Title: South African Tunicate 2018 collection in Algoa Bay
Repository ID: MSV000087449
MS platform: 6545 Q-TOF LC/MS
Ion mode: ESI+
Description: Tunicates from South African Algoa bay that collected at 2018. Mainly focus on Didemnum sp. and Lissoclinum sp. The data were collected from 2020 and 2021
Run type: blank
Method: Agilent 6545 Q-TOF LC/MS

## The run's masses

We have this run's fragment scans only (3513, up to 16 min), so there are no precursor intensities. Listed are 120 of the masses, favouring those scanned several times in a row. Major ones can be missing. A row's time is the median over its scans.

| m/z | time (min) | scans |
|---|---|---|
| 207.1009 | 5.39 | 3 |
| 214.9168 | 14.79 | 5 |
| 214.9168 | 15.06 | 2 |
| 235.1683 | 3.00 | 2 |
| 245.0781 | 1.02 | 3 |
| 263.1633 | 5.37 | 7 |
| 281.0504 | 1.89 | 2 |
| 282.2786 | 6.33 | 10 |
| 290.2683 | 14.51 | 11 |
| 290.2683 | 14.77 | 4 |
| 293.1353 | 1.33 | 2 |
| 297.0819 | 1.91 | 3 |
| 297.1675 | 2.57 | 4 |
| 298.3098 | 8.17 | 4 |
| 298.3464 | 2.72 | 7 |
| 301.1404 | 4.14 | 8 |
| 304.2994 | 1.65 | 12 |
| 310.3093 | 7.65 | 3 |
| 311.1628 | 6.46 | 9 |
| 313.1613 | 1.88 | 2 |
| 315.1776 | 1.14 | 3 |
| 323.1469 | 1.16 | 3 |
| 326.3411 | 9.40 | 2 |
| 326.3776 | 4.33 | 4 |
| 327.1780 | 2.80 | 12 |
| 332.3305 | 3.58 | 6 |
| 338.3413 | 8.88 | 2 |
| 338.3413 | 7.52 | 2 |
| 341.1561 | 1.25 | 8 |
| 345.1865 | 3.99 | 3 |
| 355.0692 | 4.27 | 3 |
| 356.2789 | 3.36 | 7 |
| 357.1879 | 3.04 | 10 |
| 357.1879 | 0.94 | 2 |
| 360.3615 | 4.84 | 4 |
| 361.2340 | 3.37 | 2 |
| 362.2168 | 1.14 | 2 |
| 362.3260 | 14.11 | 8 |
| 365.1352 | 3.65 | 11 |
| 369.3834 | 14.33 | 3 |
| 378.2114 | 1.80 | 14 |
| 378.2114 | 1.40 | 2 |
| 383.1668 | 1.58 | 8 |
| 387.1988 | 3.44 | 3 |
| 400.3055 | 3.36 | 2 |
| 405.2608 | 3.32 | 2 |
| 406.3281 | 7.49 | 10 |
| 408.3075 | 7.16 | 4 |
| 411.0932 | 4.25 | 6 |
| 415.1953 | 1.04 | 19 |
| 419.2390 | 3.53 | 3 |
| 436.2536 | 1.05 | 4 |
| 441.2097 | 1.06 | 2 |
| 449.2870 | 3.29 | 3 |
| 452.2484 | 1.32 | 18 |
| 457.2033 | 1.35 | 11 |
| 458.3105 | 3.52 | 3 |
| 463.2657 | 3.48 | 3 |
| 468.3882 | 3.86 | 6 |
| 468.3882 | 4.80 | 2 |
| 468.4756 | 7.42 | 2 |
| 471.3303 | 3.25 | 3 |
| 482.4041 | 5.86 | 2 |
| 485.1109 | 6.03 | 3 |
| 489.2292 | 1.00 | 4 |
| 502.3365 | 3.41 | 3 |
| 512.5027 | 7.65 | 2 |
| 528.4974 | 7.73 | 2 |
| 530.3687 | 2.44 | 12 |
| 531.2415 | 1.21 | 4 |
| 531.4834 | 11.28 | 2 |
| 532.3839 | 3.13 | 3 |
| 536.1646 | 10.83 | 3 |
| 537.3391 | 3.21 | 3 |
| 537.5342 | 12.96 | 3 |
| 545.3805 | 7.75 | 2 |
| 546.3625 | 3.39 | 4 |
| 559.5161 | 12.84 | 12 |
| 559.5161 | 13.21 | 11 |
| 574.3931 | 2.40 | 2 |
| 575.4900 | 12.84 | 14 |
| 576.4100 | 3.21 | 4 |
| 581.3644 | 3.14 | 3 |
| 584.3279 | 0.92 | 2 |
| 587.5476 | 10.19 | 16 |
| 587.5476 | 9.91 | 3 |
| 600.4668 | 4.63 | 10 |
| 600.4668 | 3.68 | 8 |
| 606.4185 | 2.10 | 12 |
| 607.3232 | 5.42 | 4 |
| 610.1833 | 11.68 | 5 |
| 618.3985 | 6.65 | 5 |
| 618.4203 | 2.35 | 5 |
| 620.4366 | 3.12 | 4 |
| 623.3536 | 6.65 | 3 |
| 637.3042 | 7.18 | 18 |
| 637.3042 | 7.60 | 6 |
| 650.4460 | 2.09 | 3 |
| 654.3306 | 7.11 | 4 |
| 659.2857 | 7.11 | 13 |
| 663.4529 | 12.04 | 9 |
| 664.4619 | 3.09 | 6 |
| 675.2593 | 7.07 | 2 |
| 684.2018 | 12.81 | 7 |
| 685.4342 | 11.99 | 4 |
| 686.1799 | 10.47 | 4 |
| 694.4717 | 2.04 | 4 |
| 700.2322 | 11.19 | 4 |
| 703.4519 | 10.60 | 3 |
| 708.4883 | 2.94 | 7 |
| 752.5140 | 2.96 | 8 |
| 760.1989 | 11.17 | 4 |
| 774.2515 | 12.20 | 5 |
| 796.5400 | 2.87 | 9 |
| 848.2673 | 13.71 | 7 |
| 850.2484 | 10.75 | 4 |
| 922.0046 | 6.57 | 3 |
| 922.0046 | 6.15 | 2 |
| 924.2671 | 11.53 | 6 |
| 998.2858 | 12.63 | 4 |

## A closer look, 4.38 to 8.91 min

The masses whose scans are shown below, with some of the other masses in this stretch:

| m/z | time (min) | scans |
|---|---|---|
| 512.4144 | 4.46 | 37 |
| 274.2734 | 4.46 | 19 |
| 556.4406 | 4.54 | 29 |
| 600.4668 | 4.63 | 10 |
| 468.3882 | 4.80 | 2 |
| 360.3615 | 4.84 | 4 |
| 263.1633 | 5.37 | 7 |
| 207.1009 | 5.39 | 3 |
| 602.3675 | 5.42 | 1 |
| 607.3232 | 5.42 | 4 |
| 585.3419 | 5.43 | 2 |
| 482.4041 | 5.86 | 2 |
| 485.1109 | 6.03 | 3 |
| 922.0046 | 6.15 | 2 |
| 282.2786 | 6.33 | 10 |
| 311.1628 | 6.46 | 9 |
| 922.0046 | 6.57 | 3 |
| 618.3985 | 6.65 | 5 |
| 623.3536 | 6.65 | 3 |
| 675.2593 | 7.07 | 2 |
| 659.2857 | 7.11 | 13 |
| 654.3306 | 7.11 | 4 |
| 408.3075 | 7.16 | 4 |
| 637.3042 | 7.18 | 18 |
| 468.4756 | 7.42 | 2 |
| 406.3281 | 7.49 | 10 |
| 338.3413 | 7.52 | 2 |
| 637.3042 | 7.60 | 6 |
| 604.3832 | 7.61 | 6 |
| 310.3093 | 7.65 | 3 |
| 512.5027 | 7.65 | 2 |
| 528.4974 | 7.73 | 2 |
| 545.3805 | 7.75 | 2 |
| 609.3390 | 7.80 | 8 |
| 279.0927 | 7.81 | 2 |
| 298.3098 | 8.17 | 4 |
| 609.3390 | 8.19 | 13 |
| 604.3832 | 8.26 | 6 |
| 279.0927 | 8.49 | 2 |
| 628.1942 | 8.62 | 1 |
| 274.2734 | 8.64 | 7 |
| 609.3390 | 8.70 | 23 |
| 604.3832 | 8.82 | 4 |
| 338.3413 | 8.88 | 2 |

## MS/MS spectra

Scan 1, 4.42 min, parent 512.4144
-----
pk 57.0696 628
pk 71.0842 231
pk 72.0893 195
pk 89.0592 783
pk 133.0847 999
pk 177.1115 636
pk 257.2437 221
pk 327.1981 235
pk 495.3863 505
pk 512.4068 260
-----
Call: Ion formula C26H58NO8+; adduct and structure open. This scan alone may not settle the call.

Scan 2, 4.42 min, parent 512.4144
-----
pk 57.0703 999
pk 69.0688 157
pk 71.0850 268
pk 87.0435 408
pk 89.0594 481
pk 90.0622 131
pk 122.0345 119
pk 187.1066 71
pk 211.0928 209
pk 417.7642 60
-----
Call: Tentatively Dodecylheptaglycol, CCCCCCCCCCCCOCCOCCOCCOCCOCCOCCOCCO or a related isomer (C26H54O8, [M+NH4]+).
Peaks:
- 89.0594: C4H9O2+
- 87.0435: C4H7O2+
- 71.0850: C5H11+
- 69.0688: C5H9+
- 57.0703: C4H9+

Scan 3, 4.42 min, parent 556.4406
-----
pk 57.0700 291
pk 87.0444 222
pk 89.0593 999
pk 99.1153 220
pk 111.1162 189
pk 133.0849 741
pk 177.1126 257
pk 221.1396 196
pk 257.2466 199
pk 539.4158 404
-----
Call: Tentatively Octaethylene glycol monododecyl ether, CCCCCCCCCCCCOCCOCCOCCOCCOCCOCCOCCOCCO or a related isomer (C28H58O9, [M+NH4]+).
Structure candidates for C28H58O9 [M+NH4]+, most likely first:
- Octaethylene glycol monododecyl ether, CCCCCCCCCCCCOCCOCCOCCOCCOCCOCCOCCOCCO 0.43
- other 0.57
Peaks:
- 539.4158: C28H59O9+
- 257.2466: C16H33O2+
- 221.1396: C13H19NO2+•
- 177.1126: C8H17O4+
- 133.0849: C6H13O3+
- 111.1162: C8H15+
- 89.0593: C4H9O2+
- 87.0444: C4H7O2+
- 57.0700: C4H9+

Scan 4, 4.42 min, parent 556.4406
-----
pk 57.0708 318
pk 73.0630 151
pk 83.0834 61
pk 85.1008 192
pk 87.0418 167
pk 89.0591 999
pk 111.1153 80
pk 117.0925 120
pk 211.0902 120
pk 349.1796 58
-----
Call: Ion C28H62NO9+, likely [M+NH4]+ of C28H58O9; structure open. This scan alone may not settle the call.
Structure candidates for C28H58O9 [M+NH4]+, most likely first:
- Octaethylene glycol monododecyl ether, CCCCCCCCCCCCOCCOCCOCCOCCOCCOCCOCCOCCO 0.40
- CCCCCCOCCOCCOCCOCCOCCOCCOCCOCCOCCCCCC 0.05
- CCCCCCCCOCCOCCOCCOCCOCCOCCOCCOCCOCCCC 0.05
- other 0.50
Peaks:
- 89.0591: C4H9O2+
- 85.1008: C6H13+
- 57.0708: C4H9+

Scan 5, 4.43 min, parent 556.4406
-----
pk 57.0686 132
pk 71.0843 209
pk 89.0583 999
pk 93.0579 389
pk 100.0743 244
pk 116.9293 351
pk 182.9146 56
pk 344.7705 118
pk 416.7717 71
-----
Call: Tentative composition C28H62NO9+.

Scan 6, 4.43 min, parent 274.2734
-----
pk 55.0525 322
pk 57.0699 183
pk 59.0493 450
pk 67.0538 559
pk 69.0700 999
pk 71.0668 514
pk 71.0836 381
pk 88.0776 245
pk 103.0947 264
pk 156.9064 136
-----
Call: Tentative composition C16H36NO2+.
Peaks:
- 69.0700: C5H9+
- 67.0538: C5H7+
- 59.0493: C3H7O+
- 57.0699: C4H9+

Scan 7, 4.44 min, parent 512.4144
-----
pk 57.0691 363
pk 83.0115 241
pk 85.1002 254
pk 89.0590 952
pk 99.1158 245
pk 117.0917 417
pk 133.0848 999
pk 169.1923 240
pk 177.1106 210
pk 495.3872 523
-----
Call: Ion formula C26H58NO8+; adduct and structure open. This scan alone may not settle the call.

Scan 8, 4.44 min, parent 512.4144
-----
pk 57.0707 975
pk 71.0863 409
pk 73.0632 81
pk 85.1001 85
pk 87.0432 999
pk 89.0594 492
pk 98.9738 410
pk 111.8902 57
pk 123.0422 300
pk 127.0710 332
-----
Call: Tentatively Dodecylheptaglycol, CCCCCCCCCCCCOCCOCCOCCOCCOCCOCCOCCO or a related isomer (C26H54O8, [M+NH4]+). Class: Organooxygen compounds.
Structure candidates for C26H54O8 [M+NH4]+, most likely first:
- Dodecylheptaglycol, CCCCCCCCCCCCOCCOCCOCCOCCOCCOCCOCCO 0.32
- other 0.68
Peaks:
- 89.0594: C4H9O2+
- 87.0432: C4H7O2+
- 71.0863: C5H11+
- 57.0707: C4H9+

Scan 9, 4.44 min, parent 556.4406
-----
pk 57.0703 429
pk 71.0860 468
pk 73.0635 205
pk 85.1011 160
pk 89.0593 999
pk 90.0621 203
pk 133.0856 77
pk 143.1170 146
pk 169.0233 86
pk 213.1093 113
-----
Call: Ion C28H62NO9+, likely [M+NH4]+ of C28H58O9; structure open. This scan alone may not settle the call.
Structure candidates for C28H58O9 [M+NH4]+, most likely first:
- Octaethylene glycol monododecyl ether, CCCCCCCCCCCCOCCOCCOCCOCCOCCOCCOCCOCCO 0.45
- CCCCCCOCCOCCOCCOCCOCCOCCOCCOCCOCCCCCC 0.03
- other 0.52
Peaks:
- 133.0856: C6H13O3+
- 89.0593: C4H9O2+
- 85.1011: C6H13+
- 71.0860: C5H11+
- 57.0703: C4H9+

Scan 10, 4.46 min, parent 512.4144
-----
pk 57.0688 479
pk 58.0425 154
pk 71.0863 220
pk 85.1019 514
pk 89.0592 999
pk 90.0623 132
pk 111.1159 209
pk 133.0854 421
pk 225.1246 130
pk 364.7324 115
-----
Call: Tentatively Dodecylheptaglycol, CCCCCCCCCCCCOCCOCCOCCOCCOCCOCCOCCO or a related isomer (C26H54O8, [M+NH4]+). Class: Organooxygen compounds.
Peaks:
- 133.0854: C6H13O3+
- 111.1159: C8H15+
- 89.0592: C4H9O2+
- 85.1019: C6H13+
- 71.0863: C5H11+

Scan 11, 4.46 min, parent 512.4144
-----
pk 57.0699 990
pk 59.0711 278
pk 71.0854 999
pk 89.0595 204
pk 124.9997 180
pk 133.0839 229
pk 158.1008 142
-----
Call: Tentatively Dodecylheptaglycol, CCCCCCCCCCCCOCCOCCOCCOCCOCCOCCOCCO or a related isomer (C26H54O8, [M+NH4]+).
Peaks:
- 89.0595: C4H9O2+
- 71.0854: C5H11+
- 57.0699: C4H9+

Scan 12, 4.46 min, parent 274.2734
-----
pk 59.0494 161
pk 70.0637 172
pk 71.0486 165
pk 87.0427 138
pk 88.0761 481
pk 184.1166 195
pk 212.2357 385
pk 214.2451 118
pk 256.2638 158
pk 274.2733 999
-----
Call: Ion C16H36NO2+, likely [M+H]+ of C16H35NO2; structure open.

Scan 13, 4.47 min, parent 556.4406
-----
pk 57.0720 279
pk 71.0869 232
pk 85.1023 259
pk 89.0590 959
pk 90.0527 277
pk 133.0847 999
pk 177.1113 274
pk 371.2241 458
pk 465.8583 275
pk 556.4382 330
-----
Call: Ion C28H62NO9+, likely [M+NH4]+ of C28H58O9; structure open.

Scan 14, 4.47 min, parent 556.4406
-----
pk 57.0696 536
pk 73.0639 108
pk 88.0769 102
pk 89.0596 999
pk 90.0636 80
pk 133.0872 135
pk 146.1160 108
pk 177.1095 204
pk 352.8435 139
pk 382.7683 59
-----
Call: Ion C28H62NO9+, likely [M+NH4]+ of C28H58O9; structure open. This scan alone may not settle the call.
Structure candidates for C28H58O9 [M+NH4]+, most likely first:
- Octaethylene glycol monododecyl ether, CCCCCCCCCCCCOCCOCCOCCOCCOCCOCCOCCOCCO 0.45
- CCCCCCOCCOCCOCCOCCOCCOCCOCCOCCOCCCCCC 0.11
- other 0.44
Peaks:
- 89.0596: C4H9O2+
- 73.0639: C4H9O+
- 57.0696: C4H9+

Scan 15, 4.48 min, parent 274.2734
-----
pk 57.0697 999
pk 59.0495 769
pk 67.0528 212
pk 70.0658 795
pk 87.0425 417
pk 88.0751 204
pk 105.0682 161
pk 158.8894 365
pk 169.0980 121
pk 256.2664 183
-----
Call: Ion formula C16H36NO2+; adduct and structure open. This scan alone may not settle the call.
Peaks:
- 88.0751: C4H10NO+
- 70.0658: C4H8N+
- 59.0495: C3H7O+
- 57.0697: C4H9+

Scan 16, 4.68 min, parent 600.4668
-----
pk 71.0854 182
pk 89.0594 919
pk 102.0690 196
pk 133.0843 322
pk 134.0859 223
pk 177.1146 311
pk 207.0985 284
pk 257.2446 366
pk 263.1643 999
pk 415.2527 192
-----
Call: Ion formula C30H66NO10+; adduct and structure open.
Peaks:
- 415.2527: C18H39O10+
- 263.1643: C16H23O3+
- 177.1146: C11H15NO+•
- 89.0594: C4H9O2+
- 71.0854: C5H11+

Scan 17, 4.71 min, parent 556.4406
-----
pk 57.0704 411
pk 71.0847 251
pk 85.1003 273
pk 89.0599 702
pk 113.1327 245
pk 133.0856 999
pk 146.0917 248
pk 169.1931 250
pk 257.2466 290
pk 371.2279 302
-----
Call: Ion formula C28H62NO9+; adduct and structure open. Class: Organooxygen compounds.
Peaks:
- 371.2279: C16H35O9+
- 257.2466: C16H33O2+
- 133.0856: C6H13O3+
- 113.1327: C8H17+
- 89.0599: C4H9O2+
- 85.1003: C6H13+
- 71.0847: C5H11+
- 57.0704: C4H9+

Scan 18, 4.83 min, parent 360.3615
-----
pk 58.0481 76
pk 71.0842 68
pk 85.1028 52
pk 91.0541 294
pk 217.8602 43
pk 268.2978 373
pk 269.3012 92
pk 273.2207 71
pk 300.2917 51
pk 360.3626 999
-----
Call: Ion formula C25H46N+; adduct and structure open. This scan alone may not settle the call.

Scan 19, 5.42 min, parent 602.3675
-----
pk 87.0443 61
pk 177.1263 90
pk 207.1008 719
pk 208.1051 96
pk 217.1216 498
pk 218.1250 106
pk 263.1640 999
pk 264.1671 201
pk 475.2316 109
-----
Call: Tentatively Cc1cc(CCC(=O)OCCOCCOCCOC(=O)CCc2cc(C)c3c(c2)C(C)(C)C3O)cc(C(C)(C)C)c1O or a related isomer (C34H48O8, [M+NH4]+).
Peaks:
- 475.2316: C26H35O8+
- 263.1640: C16H23O3+
- 217.1216: C14H17O2+
- 207.1008: C12H15O3+
- 177.1263: C12H17O+
- 87.0443: C4H7O2+

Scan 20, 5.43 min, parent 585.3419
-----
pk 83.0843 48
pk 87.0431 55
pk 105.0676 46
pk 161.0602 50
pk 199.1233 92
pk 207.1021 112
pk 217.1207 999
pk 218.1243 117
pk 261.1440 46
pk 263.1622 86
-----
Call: Comes out with scan 19, and the two masses fit one molecule, C34H48O8, as [M+NH4]+ there and [M+H]+ here. The ion is then C34H49O8+.

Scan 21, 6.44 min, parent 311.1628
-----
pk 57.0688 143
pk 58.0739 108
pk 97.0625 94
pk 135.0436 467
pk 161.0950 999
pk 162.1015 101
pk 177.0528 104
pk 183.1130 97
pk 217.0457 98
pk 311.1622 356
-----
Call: Ion formula C20H23O3+; adduct and structure open. This scan alone may not settle the call.

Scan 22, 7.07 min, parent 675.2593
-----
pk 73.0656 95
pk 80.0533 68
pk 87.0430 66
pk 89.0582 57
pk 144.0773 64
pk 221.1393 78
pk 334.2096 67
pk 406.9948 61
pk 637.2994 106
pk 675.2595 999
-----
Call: Tentative composition C33H50KO8P2+. Another ion of the same compound would help confirm this.

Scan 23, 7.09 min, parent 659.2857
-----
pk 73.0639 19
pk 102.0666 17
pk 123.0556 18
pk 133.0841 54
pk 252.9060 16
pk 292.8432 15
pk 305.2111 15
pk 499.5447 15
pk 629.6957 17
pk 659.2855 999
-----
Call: Tentative composition C33H50NaO8P2+. Another ion of the same compound would help confirm this.

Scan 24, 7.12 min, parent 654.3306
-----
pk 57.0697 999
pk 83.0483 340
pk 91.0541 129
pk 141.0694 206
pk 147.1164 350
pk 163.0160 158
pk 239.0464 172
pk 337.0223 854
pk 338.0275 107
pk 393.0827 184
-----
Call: Ion C33H54NO8P2+, likely [M+NH4]+ of C33H50O8P2; structure open.
Structure candidates for C33H50O8P2 [M+NH4]+, most likely first:
- CC(C)(C)c1ccc(OP2(=O)OCC3(CO2)COP(=O)(Oc2ccc(C(C)(C)C)cc2C(C)(C)C)OC3)c(C(C)(C)C)c1 0.41
- other 0.59
Peaks:
- 337.0223: C11H15O8P2+
- 239.0464: C11H12O4P+
- 163.0160: C5H8O4P+
- 147.1164: C11H15+
- 141.0694: C11H9+
- 91.0541: C7H7+
- 83.0483: C5H7O+
- 57.0697: C4H9+

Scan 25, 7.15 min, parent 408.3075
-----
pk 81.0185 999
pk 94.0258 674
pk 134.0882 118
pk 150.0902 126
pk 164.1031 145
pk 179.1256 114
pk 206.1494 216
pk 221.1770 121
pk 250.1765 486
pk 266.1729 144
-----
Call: Unknown.

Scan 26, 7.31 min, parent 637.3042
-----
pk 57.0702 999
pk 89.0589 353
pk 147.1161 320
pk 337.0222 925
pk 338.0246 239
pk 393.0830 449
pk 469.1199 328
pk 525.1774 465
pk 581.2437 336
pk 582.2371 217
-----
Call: Comes out with scan 24, and the two masses fit one molecule, C33H50O8P2, as [M+NH4]+ there and [M+H]+ here. That would make the ion C33H51O8P2+.
Structure candidates for C33H50O8P2 [M+H]+, most likely first:
- CC(C)(C)c1ccc(OP2(=O)OCC3(CO2)COP(=O)(Oc2ccc(C(C)(C)C)cc2C(C)(C)C)OC3)c(C(C)(C)C)c1 0.48
- other 0.52
Peaks:
- 581.2437: C29H43O8P2+
- 525.1774: C25H35O8P2+
- 469.1199: C21H27O8P2+
- 337.0222: C11H15O8P2+
- 147.1161: C11H15+
- 57.0702: C4H9+

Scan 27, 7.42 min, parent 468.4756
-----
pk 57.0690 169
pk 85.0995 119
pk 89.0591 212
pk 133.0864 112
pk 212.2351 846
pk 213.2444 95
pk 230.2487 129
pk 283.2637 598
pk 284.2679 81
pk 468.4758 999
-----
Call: Tentative composition C30H62NO2+. This scan alone may not settle the call.
Structure candidates for C30H58O2 [M+NH4]+, most likely first:
- Cetyl myristoleate, CCCCC=CCCCCCCCC(=O)OCCCCCCCCCCCCCCCC 0.06
- 10-methylundecyl octadec-9-enoate, CCCCCCCCC=CCCCCCCCC(=O)OCCCCCCCCCC(C)C 0.04
- Lauryl oleate, CCCCCCCCC=CCCCCCCCC(=O)OCCCCCCCCCCCC 0.03
- other 0.87
Peaks:
- 468.4758: C30H62NO2+ (precursor)
- 283.2637: C18H35O2+
- 230.2487: C14H32NO+
- 57.0690: C4H9+

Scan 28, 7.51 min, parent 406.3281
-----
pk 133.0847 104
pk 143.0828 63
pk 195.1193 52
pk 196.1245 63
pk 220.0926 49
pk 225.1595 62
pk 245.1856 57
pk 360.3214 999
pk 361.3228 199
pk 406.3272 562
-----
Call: Tentative composition C23H45NNaO3+. Another ion of the same compound would help confirm this.
Peaks:
- 406.3272: C23H45NNaO3+ (precursor)
- 360.3214: C22H43NNaO+

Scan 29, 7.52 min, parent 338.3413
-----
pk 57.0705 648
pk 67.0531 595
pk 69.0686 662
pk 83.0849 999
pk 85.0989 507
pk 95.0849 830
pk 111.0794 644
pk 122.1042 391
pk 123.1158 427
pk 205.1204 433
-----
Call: Ion formula C22H44NO+; adduct and structure open.

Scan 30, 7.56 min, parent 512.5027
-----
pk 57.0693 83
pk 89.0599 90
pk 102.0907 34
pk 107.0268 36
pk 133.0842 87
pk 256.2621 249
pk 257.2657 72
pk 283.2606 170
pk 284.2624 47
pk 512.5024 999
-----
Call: Ion formula C32H66NO3+; adduct and structure open. This scan alone may not settle the call.

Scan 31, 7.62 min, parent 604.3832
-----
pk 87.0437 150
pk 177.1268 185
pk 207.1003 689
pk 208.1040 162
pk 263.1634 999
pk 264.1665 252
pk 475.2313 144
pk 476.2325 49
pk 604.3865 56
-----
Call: [M+NH4]+ of C34H50O8, probably Cc1cc(CCC(=O)OCCOCCOCCOC(=O)CCc2cc(C)c(O)c(C(C)(C)C)c2)cc(C(C)(C)C)c1O. Class: Benzene and substituted derivatives.
Structure candidates for C34H50O8 [M+NH4]+, most likely first:
- Cc1cc(CCC(=O)OCCOCCOCCOC(=O)CCc2cc(C)c(O)c(C(C)(C)C)c2)cc(C(C)(C)C)c1O 0.74
- Cc1cc(O)c(C(C)(C)C)cc1CCC(=O)OCCOCCOCCOC(=O)CCc1cc(C(C)(C)C)c(O)cc1C 0.05
- other 0.21
Peaks:
- 604.3865: C34H54NO8+ (precursor)
- 475.2313: C26H35O8+
- 263.1634: C16H23O3+ (piece *CCOC(=O)CCc1cc(C)c(O)c(C(C)(C)C)c1)
- 207.1003: C12H15O3+
- 177.1268: C12H17O+ (piece *Cc1cc(C)c(O)c(C(C)(C)C)c1)
- 87.0437: C4H7O2+

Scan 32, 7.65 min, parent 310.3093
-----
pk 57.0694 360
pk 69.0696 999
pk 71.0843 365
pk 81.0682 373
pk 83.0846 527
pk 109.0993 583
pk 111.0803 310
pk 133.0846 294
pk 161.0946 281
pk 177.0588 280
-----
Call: Tentative composition C20H40NO+. Much of the strong signal is not assigned to this ion.

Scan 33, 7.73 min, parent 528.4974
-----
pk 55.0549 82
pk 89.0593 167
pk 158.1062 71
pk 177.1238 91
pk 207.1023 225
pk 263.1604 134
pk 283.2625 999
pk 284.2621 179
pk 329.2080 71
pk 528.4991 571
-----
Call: Tentative composition C32H66NO4+. Class: Fatty Acyls. This scan alone may not settle the call.
Peaks:
- 528.4991: C32H66NO4+ (precursor)
- 283.2625: C18H35O2+
- 55.0549: C4H7+

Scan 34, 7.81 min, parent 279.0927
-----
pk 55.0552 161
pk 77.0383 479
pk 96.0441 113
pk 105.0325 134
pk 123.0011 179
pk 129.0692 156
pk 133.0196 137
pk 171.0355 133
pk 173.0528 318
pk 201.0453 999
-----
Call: C18H15OP, seen as [M+H]+; assigned to Triphenylphosphine oxide, O=P(c1ccccc1)(c1ccccc1)c1ccccc1.

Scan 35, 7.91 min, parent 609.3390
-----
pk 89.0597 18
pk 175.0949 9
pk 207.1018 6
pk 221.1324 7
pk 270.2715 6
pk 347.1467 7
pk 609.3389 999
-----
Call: Tentative composition C34H50NaO8+. This scan alone may not settle the call.
Peaks:
- 609.3389: C34H50NaO8+ (precursor)
- 221.1324: C17H17+
- 207.1018: C12H15O3+

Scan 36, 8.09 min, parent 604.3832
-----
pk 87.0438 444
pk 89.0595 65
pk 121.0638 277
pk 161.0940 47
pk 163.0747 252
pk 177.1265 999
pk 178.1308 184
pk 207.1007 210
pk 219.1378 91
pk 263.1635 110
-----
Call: [M+NH4]+ of C34H50O8, probably Cc1cc(CCC(=O)OCCOCCOCCOC(=O)CCc2cc(C)c(O)c(C(C)(C)C)c2)cc(C(C)(C)C)c1O. Class: Benzene and substituted derivatives.
Structure candidates for C34H50O8 [M+NH4]+, most likely first:
- Cc1cc(CCC(=O)OCCOCCOCCOC(=O)CCc2cc(C)c(O)c(C(C)(C)C)c2)cc(C(C)(C)C)c1O 0.70
- Cc1cc(CCC(=O)OCCOCCOCCOC(=O)CCc2cc(C)c(O)c(C(C)(C)C)c2)cc(CC(C)C)c1O 0.03
- other 0.27
Peaks:
- 263.1635: C16H23O3+ (piece *CCOC(=O)CCc1cc(C)c(O)c(C(C)(C)C)c1)
- 219.1378: C14H19O2+ (piece *C(=O)CCc1cc(C)c(O)c(C(C)(C)C)c1)
- 207.1007: C12H15O3+
- 177.1265: C12H17O+ (piece *Cc1cc(C)c(O)c(C(C)(C)C)c1)
- 163.0747: C10H11O2+
- 121.0638: C8H9O+
- 87.0438: C4H7O2+

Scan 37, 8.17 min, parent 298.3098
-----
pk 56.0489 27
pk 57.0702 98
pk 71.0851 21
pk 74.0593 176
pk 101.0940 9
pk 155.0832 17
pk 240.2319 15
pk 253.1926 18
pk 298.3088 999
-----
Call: Ion C19H40NO+, likely [M+H]+ of C19H39NO; structure open.
Peaks:
- 298.3088: C19H40NO+ (precursor)
- 240.2319: C15H30NO+
- 74.0593: C3H8NO+
- 71.0851: C5H11+
- 57.0702: C4H9+
- 56.0489: C3H6N+

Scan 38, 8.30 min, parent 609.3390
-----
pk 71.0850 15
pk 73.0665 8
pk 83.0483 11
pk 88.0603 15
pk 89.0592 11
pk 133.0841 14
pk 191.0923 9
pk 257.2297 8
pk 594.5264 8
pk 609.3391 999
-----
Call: [M+Na]+ of C34H50O8; best candidate, uncertain: Cc1cc(CCC(=O)OCCOCCOCCOC(=O)CCc2cc(C)c(O)c(C(C)(C)C)c2)cc(C(C)(C)C)c1O. Class: Benzene and substituted derivatives. Another ion of the same compound would help confirm this.
Peaks:
- 609.3391: C34H50NaO8+ (precursor)
- 191.0923: C8H15O5+
- 83.0483: C5H7O+
- 71.0850: C5H11+

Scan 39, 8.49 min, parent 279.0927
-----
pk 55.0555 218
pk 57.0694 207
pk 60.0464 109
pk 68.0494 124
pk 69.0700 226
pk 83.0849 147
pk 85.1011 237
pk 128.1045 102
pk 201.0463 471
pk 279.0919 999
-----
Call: [M+H]+ of C18H15OP, probably Triphenylphosphine oxide, O=P(c1ccccc1)(c1ccccc1)c1ccccc1.

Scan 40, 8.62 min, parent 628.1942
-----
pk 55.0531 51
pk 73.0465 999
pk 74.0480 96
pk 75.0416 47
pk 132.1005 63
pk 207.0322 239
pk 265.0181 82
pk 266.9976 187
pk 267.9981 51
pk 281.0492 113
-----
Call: Reads as siloxane background ion.

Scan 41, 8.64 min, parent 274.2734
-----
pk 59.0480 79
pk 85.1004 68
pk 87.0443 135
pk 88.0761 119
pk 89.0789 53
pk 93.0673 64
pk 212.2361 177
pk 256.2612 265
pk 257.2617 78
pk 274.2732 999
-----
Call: Ion formula C16H36NO2+; adduct and structure open.

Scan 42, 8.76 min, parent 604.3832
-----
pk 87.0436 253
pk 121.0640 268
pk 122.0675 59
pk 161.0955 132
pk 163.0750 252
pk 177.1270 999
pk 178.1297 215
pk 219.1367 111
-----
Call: [M+NH4]+ of C34H50O8, probably Cc1cc(CCC(=O)OCCOCCOCCOC(=O)CCc2cc(C)c(O)c(C(C)(C)C)c2)cc(C(C)(C)C)c1O. Class: Benzene and substituted derivatives.
Structure candidates for C34H50O8 [M+NH4]+, most likely first:
- Cc1cc(CCC(=O)OCCOCCOCCOC(=O)CCc2cc(C)c(O)c(C(C)(C)C)c2)cc(C(C)(C)C)c1O 0.72
- Cc1cc(CCC(=O)OCCOCCOCCOC(=O)CCc2cc(C)c(O)c(C(C)(C)C)c2)cc(CC(C)C)c1O 0.03
- other 0.25
Peaks:
- 219.1367: C14H19O2+ (piece *C(=O)CCc1cc(C)c(O)c(C(C)(C)C)c1)
- 177.1270: C12H17O+ (piece *Cc1cc(C)c(O)c(C(C)(C)C)c1)
- 163.0750: C10H11O2+
- 161.0955: C11H13O+
- 121.0640: C8H9O+
- 87.0436: C4H7O2+

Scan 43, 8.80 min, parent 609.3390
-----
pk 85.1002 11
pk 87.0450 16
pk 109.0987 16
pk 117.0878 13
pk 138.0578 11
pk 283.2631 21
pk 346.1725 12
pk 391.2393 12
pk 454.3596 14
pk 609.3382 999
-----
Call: Tentative composition C34H50NaO8+. This scan alone may not settle the call.

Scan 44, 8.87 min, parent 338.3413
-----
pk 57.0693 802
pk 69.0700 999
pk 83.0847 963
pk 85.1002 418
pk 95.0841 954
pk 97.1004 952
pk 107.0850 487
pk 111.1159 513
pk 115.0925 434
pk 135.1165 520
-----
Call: Ion formula C22H44NO+; adduct and structure open.
Peaks:
- 135.1165: C10H15+
- 111.1159: C8H15+
- 107.0850: C8H11+
- 97.1004: C7H13+
- 85.1002: C6H13+
- 83.0847: C6H11+
- 69.0700: C5H9+
- 57.0693: C4H9+

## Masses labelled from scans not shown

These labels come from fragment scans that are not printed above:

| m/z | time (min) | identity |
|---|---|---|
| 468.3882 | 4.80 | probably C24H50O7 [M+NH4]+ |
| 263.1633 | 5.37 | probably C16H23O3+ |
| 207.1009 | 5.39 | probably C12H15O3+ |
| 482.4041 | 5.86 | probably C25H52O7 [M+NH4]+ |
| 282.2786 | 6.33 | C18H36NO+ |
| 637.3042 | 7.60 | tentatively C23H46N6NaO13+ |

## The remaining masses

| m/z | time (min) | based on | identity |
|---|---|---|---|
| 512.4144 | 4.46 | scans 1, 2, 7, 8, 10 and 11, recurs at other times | tentatively Dodecylheptaglycol or an isomer, C26H54O8 [M+NH4]+, usually a lab contaminant (perhaps background, or a peak's tail) |
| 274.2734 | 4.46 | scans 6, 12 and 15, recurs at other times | probably C16H35NO2 [M+H]+ (perhaps background, or a peak's tail) |
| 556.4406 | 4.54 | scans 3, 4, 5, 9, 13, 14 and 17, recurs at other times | tentatively Octaethylene glycol monododecyl ether or an isomer, C28H58O9 [M+NH4]+, usually a lab contaminant (perhaps background, or a peak's tail) |
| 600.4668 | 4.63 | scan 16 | C30H66NO10+ |
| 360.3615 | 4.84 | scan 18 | probably C25H46N+ |
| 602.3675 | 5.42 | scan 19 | tentatively Cc1cc(CCC(=O)OCCOCCOCCOC(=O)CCc2cc(C)c3c(c2)C(C)(C)C3O)cc(C(C)(C)C)c1O or an isomer, C34H48O8 [M+NH4]+, usually a lab contaminant |
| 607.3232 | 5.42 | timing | probably [M+Na]+ of the molecule that gives 602.3675 (C34H48O8), usually a lab contaminant |
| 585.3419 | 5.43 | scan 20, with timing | probably [M+H]+ of the molecule that gives 602.3675 (C34H48O8), usually a lab contaminant |
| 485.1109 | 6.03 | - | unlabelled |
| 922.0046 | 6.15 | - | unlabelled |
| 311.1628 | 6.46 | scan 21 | probably C20H23O3+ |
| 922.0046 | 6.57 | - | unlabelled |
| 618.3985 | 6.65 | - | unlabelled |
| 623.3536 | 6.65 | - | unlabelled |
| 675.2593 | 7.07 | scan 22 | tentatively C33H50KO8P2+ |
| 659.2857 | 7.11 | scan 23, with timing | probably [M+Na]+ of the molecule that gives 637.3042 (C33H50O8P2) |
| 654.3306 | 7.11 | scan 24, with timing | probably [M+NH4]+ of the molecule that gives 637.3042 (C33H50O8P2) |
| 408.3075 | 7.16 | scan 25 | unlabelled |
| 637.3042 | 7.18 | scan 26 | probably C33H50O8P2 [M+H]+ |
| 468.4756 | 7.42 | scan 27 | tentatively C30H62NO2+ |
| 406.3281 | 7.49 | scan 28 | tentatively C23H45NNaO3+ |
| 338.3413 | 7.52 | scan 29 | probably C22H44NO+ |
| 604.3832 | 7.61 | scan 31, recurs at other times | likely Cc1cc(CCC(=O)OCCOCCOCCOC(=O)CCc2cc(C)c(O)c(C(C)(C)C)c2)cc(C(C)(C)C)c1O, C34H50O8 [M+NH4]+, usually a lab contaminant (perhaps background, or a peak's tail) |
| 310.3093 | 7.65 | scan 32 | tentatively C20H40NO+ (the spectrum may be mixed) |
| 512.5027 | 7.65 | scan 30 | probably C32H66NO3+ |
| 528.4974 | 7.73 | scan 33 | tentatively C32H66NO4+ |
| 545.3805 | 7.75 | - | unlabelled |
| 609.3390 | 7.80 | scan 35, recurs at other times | tentatively C34H50NaO8+ (perhaps background, or a peak's tail) |
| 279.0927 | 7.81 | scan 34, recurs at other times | likely Triphenylphosphine oxide, C18H15OP [M+H]+, usually a lab contaminant (perhaps background, or a peak's tail) |
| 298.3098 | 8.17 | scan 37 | probably C19H39NO [M+H]+ |
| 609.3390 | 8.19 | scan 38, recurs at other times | tentatively Cc1cc(CCC(=O)OCCOCCOCCOC(=O)CCc2cc(C)c(O)c(C(C)(C)C)c2)cc(C(C)(C)C)c1O, C34H50O8 [M+Na]+, usually a lab contaminant (perhaps background, or a peak's tail) |
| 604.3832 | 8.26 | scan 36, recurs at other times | likely Cc1cc(CCC(=O)OCCOCCOCCOC(=O)CCc2cc(C)c(O)c(C(C)(C)C)c2)cc(C(C)(C)C)c1O, C34H50O8 [M+NH4]+, usually a lab contaminant (perhaps background, or a peak's tail) |
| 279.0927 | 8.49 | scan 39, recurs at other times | likely Triphenylphosphine oxide, C18H15OP [M+H]+, usually a lab contaminant (perhaps background, or a peak's tail) |
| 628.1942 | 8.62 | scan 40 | probably a siloxane background ion |
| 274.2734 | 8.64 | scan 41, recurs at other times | probably C16H36NO2+ (perhaps background, or a peak's tail) |
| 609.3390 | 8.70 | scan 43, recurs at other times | tentatively C34H50NaO8+ (perhaps background, or a peak's tail) |
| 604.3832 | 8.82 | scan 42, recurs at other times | likely Cc1cc(CCC(=O)OCCOCCOCCOC(=O)CCc2cc(C)c(O)c(C(C)(C)C)c2)cc(C(C)(C)C)c1O, C34H50O8 [M+NH4]+, usually a lab contaminant (perhaps background, or a peak's tail) |
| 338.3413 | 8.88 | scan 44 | C22H44NO+ |

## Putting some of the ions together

- At 5.42 min, 3 masses probably come from one molecule, tentatively Cc1cc(CCC(=O)OCCOCCOCCOC(=O)CCc2cc(C)c3c(c2)C(C)(C)C3O)cc(C(C)(C)C)c1O or an isomer (C34H48O8), usually a lab contaminant: 602.3675 [M+NH4]+, 585.3419 [M+H]+ and 607.3232 [M+Na]+.
- At 7.18 min, 3 masses probably come from one molecule, C33H50O8P2: 637.3042 [M+H]+, 659.2857 [M+Na]+ and 654.3306 [M+NH4]+.